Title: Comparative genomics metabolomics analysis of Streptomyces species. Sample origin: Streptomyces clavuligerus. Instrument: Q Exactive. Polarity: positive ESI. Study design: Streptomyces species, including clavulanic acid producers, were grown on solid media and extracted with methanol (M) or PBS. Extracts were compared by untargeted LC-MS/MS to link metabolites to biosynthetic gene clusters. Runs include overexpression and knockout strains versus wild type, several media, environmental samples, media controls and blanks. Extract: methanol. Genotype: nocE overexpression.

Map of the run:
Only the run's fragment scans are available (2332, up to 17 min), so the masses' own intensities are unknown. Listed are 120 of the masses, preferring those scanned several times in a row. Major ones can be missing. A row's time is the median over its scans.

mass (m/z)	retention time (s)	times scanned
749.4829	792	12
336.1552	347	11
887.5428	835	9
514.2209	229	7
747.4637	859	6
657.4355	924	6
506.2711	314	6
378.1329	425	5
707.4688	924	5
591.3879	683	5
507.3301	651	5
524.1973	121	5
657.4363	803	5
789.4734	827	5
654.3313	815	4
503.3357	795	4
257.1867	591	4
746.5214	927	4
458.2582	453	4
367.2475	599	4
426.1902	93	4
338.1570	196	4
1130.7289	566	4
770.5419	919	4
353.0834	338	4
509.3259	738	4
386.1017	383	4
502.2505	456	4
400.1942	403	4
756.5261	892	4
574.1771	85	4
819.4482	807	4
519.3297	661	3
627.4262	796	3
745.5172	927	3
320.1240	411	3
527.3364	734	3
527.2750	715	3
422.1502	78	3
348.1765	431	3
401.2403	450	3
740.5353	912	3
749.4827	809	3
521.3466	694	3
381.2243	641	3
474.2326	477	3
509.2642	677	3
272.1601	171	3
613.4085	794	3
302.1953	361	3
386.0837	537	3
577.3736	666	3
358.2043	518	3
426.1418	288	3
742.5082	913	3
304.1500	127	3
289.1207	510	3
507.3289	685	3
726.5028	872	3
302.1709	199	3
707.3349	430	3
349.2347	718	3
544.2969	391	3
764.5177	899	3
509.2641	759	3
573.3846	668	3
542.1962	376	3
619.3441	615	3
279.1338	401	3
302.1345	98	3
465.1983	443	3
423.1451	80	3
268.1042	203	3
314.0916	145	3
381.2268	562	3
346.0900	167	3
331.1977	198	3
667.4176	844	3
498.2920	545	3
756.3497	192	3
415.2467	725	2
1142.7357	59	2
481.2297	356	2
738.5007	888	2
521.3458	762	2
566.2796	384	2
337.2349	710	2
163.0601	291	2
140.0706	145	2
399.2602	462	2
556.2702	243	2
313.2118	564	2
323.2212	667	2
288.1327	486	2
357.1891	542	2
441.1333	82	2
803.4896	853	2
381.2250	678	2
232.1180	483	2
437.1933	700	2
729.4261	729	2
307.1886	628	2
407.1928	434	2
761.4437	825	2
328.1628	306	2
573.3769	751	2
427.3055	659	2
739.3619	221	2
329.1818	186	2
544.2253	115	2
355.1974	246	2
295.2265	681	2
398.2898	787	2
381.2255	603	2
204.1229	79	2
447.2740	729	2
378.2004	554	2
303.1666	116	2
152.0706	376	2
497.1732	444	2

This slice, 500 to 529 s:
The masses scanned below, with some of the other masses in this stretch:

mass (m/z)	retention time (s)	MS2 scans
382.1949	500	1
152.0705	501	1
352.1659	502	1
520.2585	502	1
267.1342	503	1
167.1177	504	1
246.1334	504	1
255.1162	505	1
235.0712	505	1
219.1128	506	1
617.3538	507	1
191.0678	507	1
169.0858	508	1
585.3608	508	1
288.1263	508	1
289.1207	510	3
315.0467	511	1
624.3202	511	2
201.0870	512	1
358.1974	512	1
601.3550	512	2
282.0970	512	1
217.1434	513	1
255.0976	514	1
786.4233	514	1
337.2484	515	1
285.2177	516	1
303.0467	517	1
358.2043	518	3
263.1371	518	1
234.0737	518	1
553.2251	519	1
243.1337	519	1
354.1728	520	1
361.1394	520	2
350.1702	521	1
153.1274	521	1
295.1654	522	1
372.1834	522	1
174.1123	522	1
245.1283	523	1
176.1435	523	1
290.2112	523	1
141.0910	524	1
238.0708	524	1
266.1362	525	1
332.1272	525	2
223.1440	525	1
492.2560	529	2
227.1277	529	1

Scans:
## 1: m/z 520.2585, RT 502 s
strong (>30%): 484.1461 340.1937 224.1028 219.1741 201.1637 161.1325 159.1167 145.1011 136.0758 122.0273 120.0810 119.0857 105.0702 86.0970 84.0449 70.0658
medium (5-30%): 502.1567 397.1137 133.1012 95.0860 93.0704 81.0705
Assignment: Small ions: 161.1325 C12H17+, 159.1167 C12H15+, 145.1011 C11H13+, 136.0758 C8H10NO+, 133.1012 C10H13+, 120.0810 C8H10N+, 119.0857 C9H11+, 105.0702 C8H9+, 95.0860 C7H11+, 93.0704 C7H9+, 86.0970 C5H12N+, 84.0449 C4H6NO+, 81.0705 C6H9+. Often a marker: 136.0758 (tyrosine immonium), 120.0810 (phenylalanine immonium), 86.0970 (leucine or isoleucine immonium); isomers are possible. No formula scored well. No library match.

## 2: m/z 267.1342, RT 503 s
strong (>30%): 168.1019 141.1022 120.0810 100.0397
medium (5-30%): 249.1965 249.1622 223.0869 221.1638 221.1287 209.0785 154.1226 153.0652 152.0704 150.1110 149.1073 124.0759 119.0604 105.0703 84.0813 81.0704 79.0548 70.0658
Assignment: Neutral losses: CH2O2 to 221.1287. Tentative formulas, best first: C13H19N2O4+ 0.77. Top candidate: [M+H]+ of C13H18N2O4. Under C13H19N2O4+: assigned ions: 221.1287 C12H17N2O2+, 168.1019 C9H14NO2+, 154.1226 C9H16NO+, 153.0652 C7H9N2O2+, 152.0704 C8H10NO2+, 149.1073 C9H13N2+, 141.1022 C7H13N2O+, 124.0759 C7H10NO+, 120.0810 C8H10N+, 119.0604 C7H7N2+, 105.0703 C8H9+, 100.0397 C4H6NO2+, 84.0813 C5H10N+, 81.0704 C6H9+, 79.0548 C6H7+, 70.0658 C4H8N+. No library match.

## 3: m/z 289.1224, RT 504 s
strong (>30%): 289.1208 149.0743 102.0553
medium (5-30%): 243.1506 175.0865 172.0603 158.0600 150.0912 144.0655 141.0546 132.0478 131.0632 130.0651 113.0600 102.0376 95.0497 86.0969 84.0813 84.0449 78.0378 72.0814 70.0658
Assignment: Small ions: 150.0912 C9H12NO+, 144.0655 C6H10NO3+, 141.0546 C7H9O3+, 130.0651 C9H8N+, 113.0600 C6H9O2+, 102.0553 C4H8NO2+, 95.0497 C6H7O+, 86.0969 C5H12N+, 84.0813 C5H10N+, 84.0449 C4H6NO+. Often a marker: 86.0969 (leucine or isoleucine immonium), 84.0813 (lysine or pipecolate immonium); isomers are possible. No formula scored well. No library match.

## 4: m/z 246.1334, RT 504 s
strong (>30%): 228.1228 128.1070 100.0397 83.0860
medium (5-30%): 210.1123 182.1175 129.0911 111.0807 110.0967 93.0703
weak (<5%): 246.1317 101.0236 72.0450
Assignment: Likely formula C11H19NO5 ([M+H]+, ion C11H20NO5+).
Annotated peaks: m/z 72.0450 C3H6NO+ (loss of C8H14O4); m/z 83.0860 C6H11+ (loss of C5H9NO5); m/z 93.0703 C7H9+ (loss of C4H11NO5); m/z 100.0397 C4H6NO2+ (loss of C7H14O3); m/z 101.0236 C4H5O3+ (loss of C7H15NO2); m/z 110.0967 C7H12N+ (loss of C4H8O5); m/z 111.0807 C7H11O+ (loss of C4H9NO4); m/z 128.1070 C7H14NO+ (loss of C4H6O4); m/z 129.0911 C7H13O2+ (loss of C4H7NO3); m/z 182.1175 C10H16NO2+ (loss of CH2O2 + H2O); m/z 210.1123 C11H16NO3+ (loss of 2 H2O); m/z 228.1228 C11H18NO4+ (loss of H2O); m/z 246.1317 C11H20NO5+ (precursor)
Ranked candidates for C11H19NO5 [M+H]+: O=C(O)CCCCCCNC(=O)CCC(=O)O (in silico) 0.14; 6-(3-carboxypropanoylamino)-2-methylhexanoic acid, CC(CCCCNC(=O)CCC(=O)O)C(=O)O 0.05; not listed 0.81

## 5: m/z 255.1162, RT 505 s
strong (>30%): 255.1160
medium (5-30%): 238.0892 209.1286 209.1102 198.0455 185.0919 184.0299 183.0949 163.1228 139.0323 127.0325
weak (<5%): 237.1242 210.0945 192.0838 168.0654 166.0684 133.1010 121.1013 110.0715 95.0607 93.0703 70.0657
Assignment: Tentative composition C12H19N2O2S+.
Annotated peaks: m/z 70.0657 C4H8N+ (loss of C8H11NO2S); m/z 93.0703 C7H9+ (loss of C5H10N2O2S); m/z 95.0607 C5H7N2+ (loss of C7H12O2S); m/z 121.1013 C9H13+ (loss of C3H6N2O2S); m/z 127.0325 C5H7N2S+ (loss of C7H12O2); m/z 133.1010 C10H13+ (loss of C2H6N2O2S); m/z 139.0323 C6H7N2S+ (loss of C6H12O2); m/z 163.1228 C10H15N2+ (loss of C2H4O2S); m/z 166.0684 C9H12NS+ (loss of C3H7NO2); m/z 183.0949 C9H15N2S+ (loss of C3H4O2); m/z 184.0299 C7H8N2O2S+•; m/z 192.0838 C11H14NS+ (loss of CH5NO2); m/z 198.0455 C8H10N2O2S+•; m/z 209.1102 C11H17N2S+ (loss of CH2O2); m/z 209.1286 C11H17N2O2+ (loss of CH2S); m/z 210.0945 C11H16NOS+ (loss of CH3NO); m/z 238.0892 C12H16NO2S+ (loss of NH3); m/z 255.1160 C12H19N2O2S+ (precursor)

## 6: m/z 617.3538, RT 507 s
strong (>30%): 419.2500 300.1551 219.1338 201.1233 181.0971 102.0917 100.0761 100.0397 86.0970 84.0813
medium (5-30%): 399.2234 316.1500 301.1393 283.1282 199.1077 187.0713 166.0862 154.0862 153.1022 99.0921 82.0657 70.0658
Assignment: Small ions: 154.0862 C8H12NO2+, 153.1022 C8H13N2O+, 102.0917 C5H12NO+, 100.0761 C5H10NO+, 100.0397 C4H6NO2+, 99.0921 C5H11N2+, 86.0970 C5H12N+, 84.0813 C5H10N+, 82.0657 C5H8N+. Often a marker: 86.0970 (leucine or isoleucine immonium), 84.0813 (lysine or pipecolate immonium); isomers are possible. Tentative formulas, best first: C32H49N4O8+ 0.11. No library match.

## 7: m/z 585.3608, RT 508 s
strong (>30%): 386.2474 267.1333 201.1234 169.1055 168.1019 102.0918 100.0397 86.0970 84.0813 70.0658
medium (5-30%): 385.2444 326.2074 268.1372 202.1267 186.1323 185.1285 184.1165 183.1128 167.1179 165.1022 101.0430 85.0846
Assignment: Formula C27H48N6O8, ion [M+H]+. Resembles dehydroxynocardamine (O=C1CCC(=O)NCCCCCN(O)C(=O)CCC(=O)NCCCCCN(O)C(=O)CCC(=O)NCCCCCN1) but not peak for peak; possibly an isomer.
Annotated peaks: m/z 84.0813 C5H10N+; m/z 86.0970 C5H12N+; m/z 100.0397 C4H6NO2+; m/z 102.0918 C5H12NO+; m/z 165.1022 C9H13N2O+; m/z 167.1179 C9H15N2O+; m/z 168.1019 C9H14NO2+; m/z 183.1128 C9H15N2O2+; m/z 185.1285 C9H17N2O2+; m/z 201.1234 C9H17N2O3+; m/z 267.1333 C11H17N5O3+•; m/z 385.2444 C18H33N4O5+

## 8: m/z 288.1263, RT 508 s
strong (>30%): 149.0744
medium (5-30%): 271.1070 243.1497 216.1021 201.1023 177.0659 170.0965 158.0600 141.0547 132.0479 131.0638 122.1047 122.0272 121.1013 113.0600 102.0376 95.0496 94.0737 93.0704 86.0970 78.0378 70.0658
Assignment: Small ions: 170.0965 C12H12N+, 141.0547 C7H9O3+, 121.1013 C9H13+, 113.0600 C6H9O2+, 95.0496 C6H7O+, 93.0704 C7H9+, 86.0970 C5H12N+. No formula scored well. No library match.

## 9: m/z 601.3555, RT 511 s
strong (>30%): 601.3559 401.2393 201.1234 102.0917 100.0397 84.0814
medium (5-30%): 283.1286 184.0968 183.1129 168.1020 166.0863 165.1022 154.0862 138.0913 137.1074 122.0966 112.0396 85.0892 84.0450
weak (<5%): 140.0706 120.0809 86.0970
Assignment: Putatively deferrioxamine E (C27H48N6O9, [M+H]+): O=C1CCC(=O)N(O)CCCCCNC(=O)CCC(=O)N(O)CCCCCNC(=O)CCC(=O)N(O)CCCCCN1.
Annotated peaks: m/z 84.0450 C4H6NO+; m/z 84.0814 C5H10N+; m/z 86.0970 C5H12N+; m/z 100.0397 C4H6NO2+; m/z 102.0917 C5H12NO+; m/z 112.0396 C5H6NO2+; m/z 120.0809 C8H10N+; m/z 122.0966 C8H12N+; m/z 137.1074 C8H13N2+; m/z 138.0913 C8H12NO+; m/z 140.0706 C7H10NO2+; m/z 154.0862 C8H12NO2+; m/z 165.1022 C9H13N2O+; m/z 166.0863 C9H12NO2+; m/z 168.1020 C9H14NO2+; m/z 183.1129 C9H15N2O2+; m/z 184.0968 C9H14NO3+; m/z 201.1234 C9H17N2O3+; m/z 283.1286 C13H19N2O5+; m/z 401.2393 C18H33N4O6+; m/z 601.3559 C27H49N6O9+ (precursor)

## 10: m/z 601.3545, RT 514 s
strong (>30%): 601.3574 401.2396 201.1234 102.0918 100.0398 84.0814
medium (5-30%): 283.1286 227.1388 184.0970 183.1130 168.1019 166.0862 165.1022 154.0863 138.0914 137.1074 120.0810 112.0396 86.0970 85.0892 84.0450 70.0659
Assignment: Putatively deferrioxamine E (C27H48N6O9, [M+H]+): O=C1CCC(=O)N(O)CCCCCNC(=O)CCC(=O)N(O)CCCCCNC(=O)CCC(=O)N(O)CCCCCN1 Regioisomers cannot be ruled out by MS2.
Annotated peaks: m/z 70.0659 C4H8N+; m/z 84.0450 C4H6NO+; m/z 84.0814 C5H10N+; m/z 86.0970 C5H12N+; m/z 100.0398 C4H6NO2+; m/z 102.0918 C5H12NO+; m/z 112.0396 C5H6NO2+; m/z 120.0810 C8H10N+; m/z 137.1074 C8H13N2+; m/z 138.0914 C8H12NO+; m/z 154.0863 C8H12NO2+; m/z 165.1022 C9H13N2O+; m/z 166.0862 C9H12NO2+; m/z 168.1019 C9H14NO2+; m/z 183.1130 C9H15N2O2+; m/z 184.0970 C9H14NO3+; m/z 201.1234 C9H17N2O3+; m/z 283.1286 C13H19N2O5+; m/z 401.2396 C18H33N4O6+; m/z 601.3574 C27H49N6O9+ (precursor)

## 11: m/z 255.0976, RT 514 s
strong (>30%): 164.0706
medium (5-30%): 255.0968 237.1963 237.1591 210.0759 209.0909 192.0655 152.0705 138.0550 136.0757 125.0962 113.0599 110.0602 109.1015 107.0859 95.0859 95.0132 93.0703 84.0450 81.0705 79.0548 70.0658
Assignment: Composition C11H15N2O5+; not identified further.
Annotated peaks: m/z 70.0658 C4H8N+ (loss of C7H7NO5); m/z 79.0548 C6H7+ (loss of C5H8N2O5); m/z 81.0705 C6H9+ (loss of C5H6N2O5); m/z 84.0450 C4H6NO+ (loss of C7H9NO4); m/z 93.0703 C7H9+ (loss of C4H6N2O5); m/z 95.0132 C5H3O2+ (loss of C6H12N2O3); m/z 95.0859 C7H11+ (loss of C4H4N2O5); m/z 107.0859 C8H11+ (loss of C3H4N2O5); m/z 109.1015 C8H13+ (loss of C3H2N2O5); m/z 110.0602 C6H8NO+ (loss of C5H7NO4); m/z 113.0599 C6H9O2+ (loss of C5H6N2O3); m/z 125.0962 C8H13O+ (loss of C3H2N2O4); m/z 136.0757 C8H10NO+ (loss of C3H5NO4); m/z 138.0550 C7H8NO2+ (loss of C4H7NO3); m/z 152.0705 C8H10NO2+ (loss of C3H5NO3); m/z 164.0706 C9H10NO2+ (loss of C2H5NO3); m/z 192.0655 C10H10NO3+ (loss of CH5NO2); m/z 210.0759 C10H12NO4+ (loss of CH3NO); m/z 255.0968 C11H15N2O5+ (precursor)

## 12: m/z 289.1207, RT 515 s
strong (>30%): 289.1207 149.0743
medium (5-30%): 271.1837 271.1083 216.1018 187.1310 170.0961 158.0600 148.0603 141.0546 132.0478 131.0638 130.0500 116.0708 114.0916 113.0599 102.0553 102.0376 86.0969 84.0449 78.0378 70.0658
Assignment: Tentative formulas, best first: C12H21N2O4S+ 0.72. Top candidate: [M+H]+ of C12H20N2O4S. Under C12H21N2O4S+: fragments: 158.0600 C10H8NO+, 149.0743 C5H13N2OS+, 148.0603 C5H10NO4+, 141.0546 C7H9O3+, 132.0478 C5H10NOS+, 131.0638 C5H11N2S+, 130.0500 C5H8NO3+, 116.0708 C5H10NO2+, 114.0916 C6H12NO+, 113.0599 C6H9O2+, 102.0553 C4H8NO2+, 102.0376 C4H8NS+, 86.0969 C5H12N+, 84.0449 C4H6NO+, 78.0378 C2H8NS+, 70.0658 C4H8N+. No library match.

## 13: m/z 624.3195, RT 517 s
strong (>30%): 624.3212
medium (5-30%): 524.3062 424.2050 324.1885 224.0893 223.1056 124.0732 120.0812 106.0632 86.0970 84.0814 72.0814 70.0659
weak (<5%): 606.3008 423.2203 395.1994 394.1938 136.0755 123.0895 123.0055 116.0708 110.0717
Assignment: Tentatively O=C1CCC(=O)N(O)CCCCCNC(=O)CCC(=O)N(O)CCCCCOC(=O)CCC(=O)N(O)CCCCCN1 or a related isomer (C27H47N5O10, [M+Na]+).
Annotated peaks: m/z 70.0659 C4H8N+; m/z 72.0814 C4H10N+; m/z 84.0814 C5H10N+; m/z 86.0970 C5H12N+; m/z 106.0632 C5H9NNa+; m/z 110.0717 C5H8N3+; m/z 116.0708 C5H10NO2+; m/z 120.0812 C8H10N+; m/z 123.0055 C4H4NaO3+; m/z 123.0895 C5H12N2Na+; m/z 124.0732 C5H11NNaO+; m/z 136.0755 C8H10NO+; m/z 223.1056 C9H16N2NaO3+; m/z 224.0893 C9H15NNaO4+; m/z 324.1885 C11H26N5O6+; m/z 394.1938 C14H28N5O8+; m/z 423.2203 C17H36NaO10+; m/z 524.3062 C23H43N5NaO7+ (loss of C4H4O3); m/z 624.3212 C27H47N5NaO10+ (precursor)
Ranked candidates for C27H47N5O10 [M+Na]+: O=C1CCC(=O)N(O)CCCCCNC(=O)CCC(=O)N(O)CCCCCOC(=O)CCC(=O)N(O)CCCCCN1 0.41; not listed 0.59

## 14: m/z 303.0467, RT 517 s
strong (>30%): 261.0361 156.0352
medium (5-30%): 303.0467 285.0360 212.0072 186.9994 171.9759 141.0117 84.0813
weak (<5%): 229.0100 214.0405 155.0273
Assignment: Likely formula C11H14N2O4S2 ([M+H]+, ion C11H15N2O4S2+).
Annotated peaks: m/z 84.0813 C5H10N+; m/z 141.0117 C5H5N2OS+ (loss of C6H10O3S); m/z 155.0273 C6H7N2OS+ (loss of C5H8O3S); m/z 156.0352 C6H8N2OS+•; m/z 186.9994 C6H7N2OS2+ (loss of C5H8O3); m/z 229.0100 C8H9N2O2S2+ (loss of C3H6O2); m/z 261.0361 C9H13N2O3S2+ (loss of C2H2O); m/z 285.0360 C11H13N2O3S2+ (loss of H2O); m/z 303.0467 C11H15N2O4S2+ (precursor)

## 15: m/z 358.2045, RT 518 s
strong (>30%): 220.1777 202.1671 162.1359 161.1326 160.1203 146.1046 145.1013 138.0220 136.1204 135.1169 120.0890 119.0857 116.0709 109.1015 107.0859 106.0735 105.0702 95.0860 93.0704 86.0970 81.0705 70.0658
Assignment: Small ions: 161.1326 C12H17+, 145.1013 C11H13+, 135.1169 C10H15+, 119.0857 C9H11+, 116.0709 C5H10NO2+, 109.1015 C8H13+, 107.0859 C8H11+, 105.0702 C8H9+, 95.0860 C7H11+, 93.0704 C7H9+, 86.0970 C5H12N+, 81.0705 C6H9+. Often a marker: 86.0970 (leucine or isoleucine immonium); isomers are possible. No formula scored well. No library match.

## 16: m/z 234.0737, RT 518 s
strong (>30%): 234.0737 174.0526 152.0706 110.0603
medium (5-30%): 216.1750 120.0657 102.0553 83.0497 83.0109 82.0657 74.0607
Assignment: Likely formula C10H13NO4 ([M+Na]+, ion C10H13NNaO4+).
Annotated peaks: m/z 74.0607 C3H8NO+ (loss of C7H5NaO3); m/z 82.0657 C5H8N+ (loss of C5H5NaO4); m/z 83.0109 C2H4NaO2+ (loss of C8H9NO2); m/z 83.0497 C5H7O+ (loss of C5H6NNaO3); m/z 102.0553 C4H8NO2+ (loss of C6H5NaO2); m/z 110.0603 C6H8NO+ (loss of C4H5NaO3); m/z 120.0657 C4H10NO3+ (loss of C6H3NaO); m/z 152.0706 C8H10NO2+ (loss of C2H3NaO2); m/z 174.0526 C8H9NNaO2+ (loss of C2H4O2); m/z 234.0737 C10H13NNaO4+ (precursor)

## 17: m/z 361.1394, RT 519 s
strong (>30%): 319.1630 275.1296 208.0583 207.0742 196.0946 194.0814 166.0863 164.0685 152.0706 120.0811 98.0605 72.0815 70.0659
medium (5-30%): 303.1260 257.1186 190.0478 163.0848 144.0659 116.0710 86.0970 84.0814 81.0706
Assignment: Tentative composition C18H21N2O6+. This spectrum alone may not be enough to confirm it.
Annotated peaks: m/z 70.0659 C4H8N+; m/z 72.0815 C4H10N+; m/z 81.0706 C6H9+; m/z 84.0814 C5H10N+; m/z 86.0970 C5H12N+; m/z 98.0605 C5H8NO+; m/z 116.0710 C5H10NO2+; m/z 120.0811 C8H10N+; m/z 144.0659 C6H10NO3+; m/z 152.0706 C8H10NO2+; m/z 166.0863 C9H12NO2+ (loss of C9H9NO4); m/z 194.0814 C10H12NO3+ (loss of C8H9NO3)

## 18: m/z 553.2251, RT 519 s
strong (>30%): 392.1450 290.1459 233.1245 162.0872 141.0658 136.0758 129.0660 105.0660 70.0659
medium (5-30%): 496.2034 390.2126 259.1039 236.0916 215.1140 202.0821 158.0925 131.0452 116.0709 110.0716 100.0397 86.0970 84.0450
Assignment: Likely formula C23H32N6O10 ([M+H]+, ion C23H33N6O10+).
Annotated peaks: m/z 70.0659 C4H8N+; m/z 84.0450 C4H6NO+; m/z 86.0970 C5H12N+; m/z 100.0397 C4H6NO2+; m/z 105.0660 C3H9N2O2+; m/z 110.0716 C5H8N3+; m/z 116.0709 C5H10NO2+; m/z 129.0660 C5H9N2O2+; m/z 131.0452 C4H7N2O3+; m/z 136.0758 C8H10NO+; m/z 141.0658 C6H9N2O2+; m/z 158.0925 C6H12N3O2+; m/z 162.0872 C5H12N3O3+; m/z 202.0821 C7H12N3O4+; m/z 215.1140 C8H15N4O3+; m/z 233.1245 C8H17N4O4+; m/z 236.0916 C12H14NO4+; m/z 259.1039 C9H15N4O5+; m/z 290.1459 C10H20N5O5+; m/z 392.1450 C18H22N3O7+ (loss of C5H11N3O3); m/z 496.2034 C21H30N5O9+ (loss of C2H3NO)

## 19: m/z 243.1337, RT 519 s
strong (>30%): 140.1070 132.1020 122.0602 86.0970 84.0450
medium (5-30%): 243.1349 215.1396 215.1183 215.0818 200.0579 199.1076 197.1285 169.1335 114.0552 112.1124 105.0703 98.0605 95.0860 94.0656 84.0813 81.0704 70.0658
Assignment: Composition C11H19N2O4+; not identified further.
Annotated peaks: m/z 70.0658 C4H8N+ (loss of C7H11NO4); m/z 81.0704 C6H9+ (loss of C5H10N2O4); m/z 84.0450 C4H6NO+ (loss of C7H13NO3); m/z 84.0813 C5H10N+ (loss of C6H9NO4); m/z 86.0970 C5H12N+ (loss of C6H7NO4); m/z 94.0656 C6H8N+ (loss of C5H11NO4); m/z 95.0860 C7H11+ (loss of C4H8N2O4); m/z 98.0605 C5H8NO+ (loss of C6H11NO3); m/z 105.0703 C8H9+ (loss of C3H10N2O4); m/z 112.1124 C7H14N+ (loss of C4H5NO4); m/z 114.0552 C5H8NO2+ (loss of C6H11NO2); m/z 122.0602 C7H8NO+ (loss of C4H11NO3); m/z 132.1020 C6H14NO2+ (loss of C5H5NO2); m/z 140.1070 C8H14NO+ (loss of C3H5NO3); m/z 169.1335 C9H17N2O+ (loss of C2H2O3); m/z 197.1285 C10H17N2O2+ (loss of CH2O2); m/z 199.1076 C9H15N2O3+ (loss of C2H4O); m/z 215.1396 C10H19N2O3+ (loss of CO); m/z 243.1349 C11H19N2O4+ (precursor)

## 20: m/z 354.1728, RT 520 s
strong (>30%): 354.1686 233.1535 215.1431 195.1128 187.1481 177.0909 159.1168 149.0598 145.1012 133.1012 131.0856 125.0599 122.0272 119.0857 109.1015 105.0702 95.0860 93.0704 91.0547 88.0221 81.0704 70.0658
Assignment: Tentative formulas, best first: C18H28NO4S+ 0.89. Under C18H28NO4S+: assigned product ions: 233.1535 C15H21O2+, 215.1431 C15H19O+, 187.1481 C14H19+, 177.0909 C11H13O2+, 159.1168 C12H15+, 149.0598 C9H9O2+, 145.1012 C11H13+, 133.1012 C10H13+, 131.0856 C10H11+, 125.0599 C7H9O2+, 122.0272 C3H8NO2S+, 119.0857 C9H11+, 109.1015 C8H13+, 105.0702 C8H9+, 95.0860 C7H11+, 93.0704 C7H9+, 91.0547 C7H7+, 88.0221 C3H6NS+, 81.0704 C6H9+, 70.0658 C4H8N+. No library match.

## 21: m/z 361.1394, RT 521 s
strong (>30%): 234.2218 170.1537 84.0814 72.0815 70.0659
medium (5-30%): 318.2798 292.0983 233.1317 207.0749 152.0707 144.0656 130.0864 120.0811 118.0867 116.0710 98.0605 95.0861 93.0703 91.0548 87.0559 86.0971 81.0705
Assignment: Tentative composition C18H21N2O6+. This spectrum alone may not be enough to confirm it.
Annotated peaks: m/z 70.0659 C4H8N+; m/z 72.0815 C4H10N+; m/z 81.0705 C6H9+; m/z 84.0814 C5H10N+; m/z 86.0971 C5H12N+; m/z 87.0559 C3H7N2O+; m/z 91.0548 C7H7+; m/z 93.0703 C7H9+; m/z 95.0861 C7H11+; m/z 98.0605 C5H8NO+; m/z 116.0710 C5H10NO2+; m/z 118.0867 C5H12NO2+; m/z 120.0811 C8H10N+; m/z 130.0864 C6H12NO2+; m/z 144.0656 C6H10NO3+; m/z 152.0707 C8H10NO2+

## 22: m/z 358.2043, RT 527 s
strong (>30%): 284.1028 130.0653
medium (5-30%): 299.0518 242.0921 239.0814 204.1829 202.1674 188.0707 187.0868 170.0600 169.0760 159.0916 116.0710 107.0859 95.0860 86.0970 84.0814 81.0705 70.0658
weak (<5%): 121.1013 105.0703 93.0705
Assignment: Small ions: 159.0916 C10H11N2+, 130.0653 C9H8N+, 116.0710 C5H10NO2+, 107.0859 C8H11+, 95.0860 C7H11+, 86.0970 C5H12N+, 84.0814 C5H10N+, 81.0705 C6H9+. Often a marker: 130.0653 (indole methylene), 86.0970 (leucine or isoleucine immonium); isomers are possible. No formula scored well. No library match.

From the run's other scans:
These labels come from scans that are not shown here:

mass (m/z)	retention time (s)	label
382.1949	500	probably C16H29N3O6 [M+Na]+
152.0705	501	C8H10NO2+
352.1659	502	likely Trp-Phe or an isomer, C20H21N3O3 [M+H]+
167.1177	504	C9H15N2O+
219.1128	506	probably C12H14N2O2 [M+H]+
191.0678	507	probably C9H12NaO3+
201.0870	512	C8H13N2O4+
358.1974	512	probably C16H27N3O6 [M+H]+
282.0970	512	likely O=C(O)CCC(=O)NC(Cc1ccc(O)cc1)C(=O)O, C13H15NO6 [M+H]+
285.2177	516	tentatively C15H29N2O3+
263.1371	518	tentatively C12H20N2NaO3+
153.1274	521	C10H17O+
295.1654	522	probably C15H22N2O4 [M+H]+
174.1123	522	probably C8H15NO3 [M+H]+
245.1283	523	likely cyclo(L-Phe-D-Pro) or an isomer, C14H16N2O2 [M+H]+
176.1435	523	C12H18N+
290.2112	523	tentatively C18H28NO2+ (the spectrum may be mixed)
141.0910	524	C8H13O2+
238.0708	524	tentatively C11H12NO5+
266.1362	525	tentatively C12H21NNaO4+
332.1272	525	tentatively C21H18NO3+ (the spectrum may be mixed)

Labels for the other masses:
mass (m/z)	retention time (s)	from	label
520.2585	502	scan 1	no label
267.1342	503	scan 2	no label
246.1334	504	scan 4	probably C11H19NO5 [M+H]+
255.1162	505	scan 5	tentatively C12H19N2O2S+
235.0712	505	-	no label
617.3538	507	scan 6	no label
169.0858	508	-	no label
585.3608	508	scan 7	tentatively dehydroxynocardamine or an isomer, C27H48N6O8 [M+H]+
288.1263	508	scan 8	no label
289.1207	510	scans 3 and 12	no label
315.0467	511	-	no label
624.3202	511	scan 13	tentatively O=C1CCC(=O)N(O)CCCCCNC(=O)CCC(=O)N(O)CCCCCOC(=O)CCC(=O)N(O)CCCCCN1 or an isomer, C27H47N5O10 [M+Na]+
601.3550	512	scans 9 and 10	putatively deferrioxamine E, C27H48N6O9 [M+H]+
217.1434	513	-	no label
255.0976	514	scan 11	C11H15N2O5+
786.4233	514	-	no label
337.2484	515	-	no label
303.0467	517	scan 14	probably C11H14N2O4S2 [M+H]+
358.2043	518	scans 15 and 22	no label
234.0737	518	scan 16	probably C10H13NO4 [M+Na]+
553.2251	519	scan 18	probably C23H32N6O10 [M+H]+
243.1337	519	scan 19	C11H19N2O4+
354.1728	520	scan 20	no label
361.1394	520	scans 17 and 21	tentatively C18H21N2O6+
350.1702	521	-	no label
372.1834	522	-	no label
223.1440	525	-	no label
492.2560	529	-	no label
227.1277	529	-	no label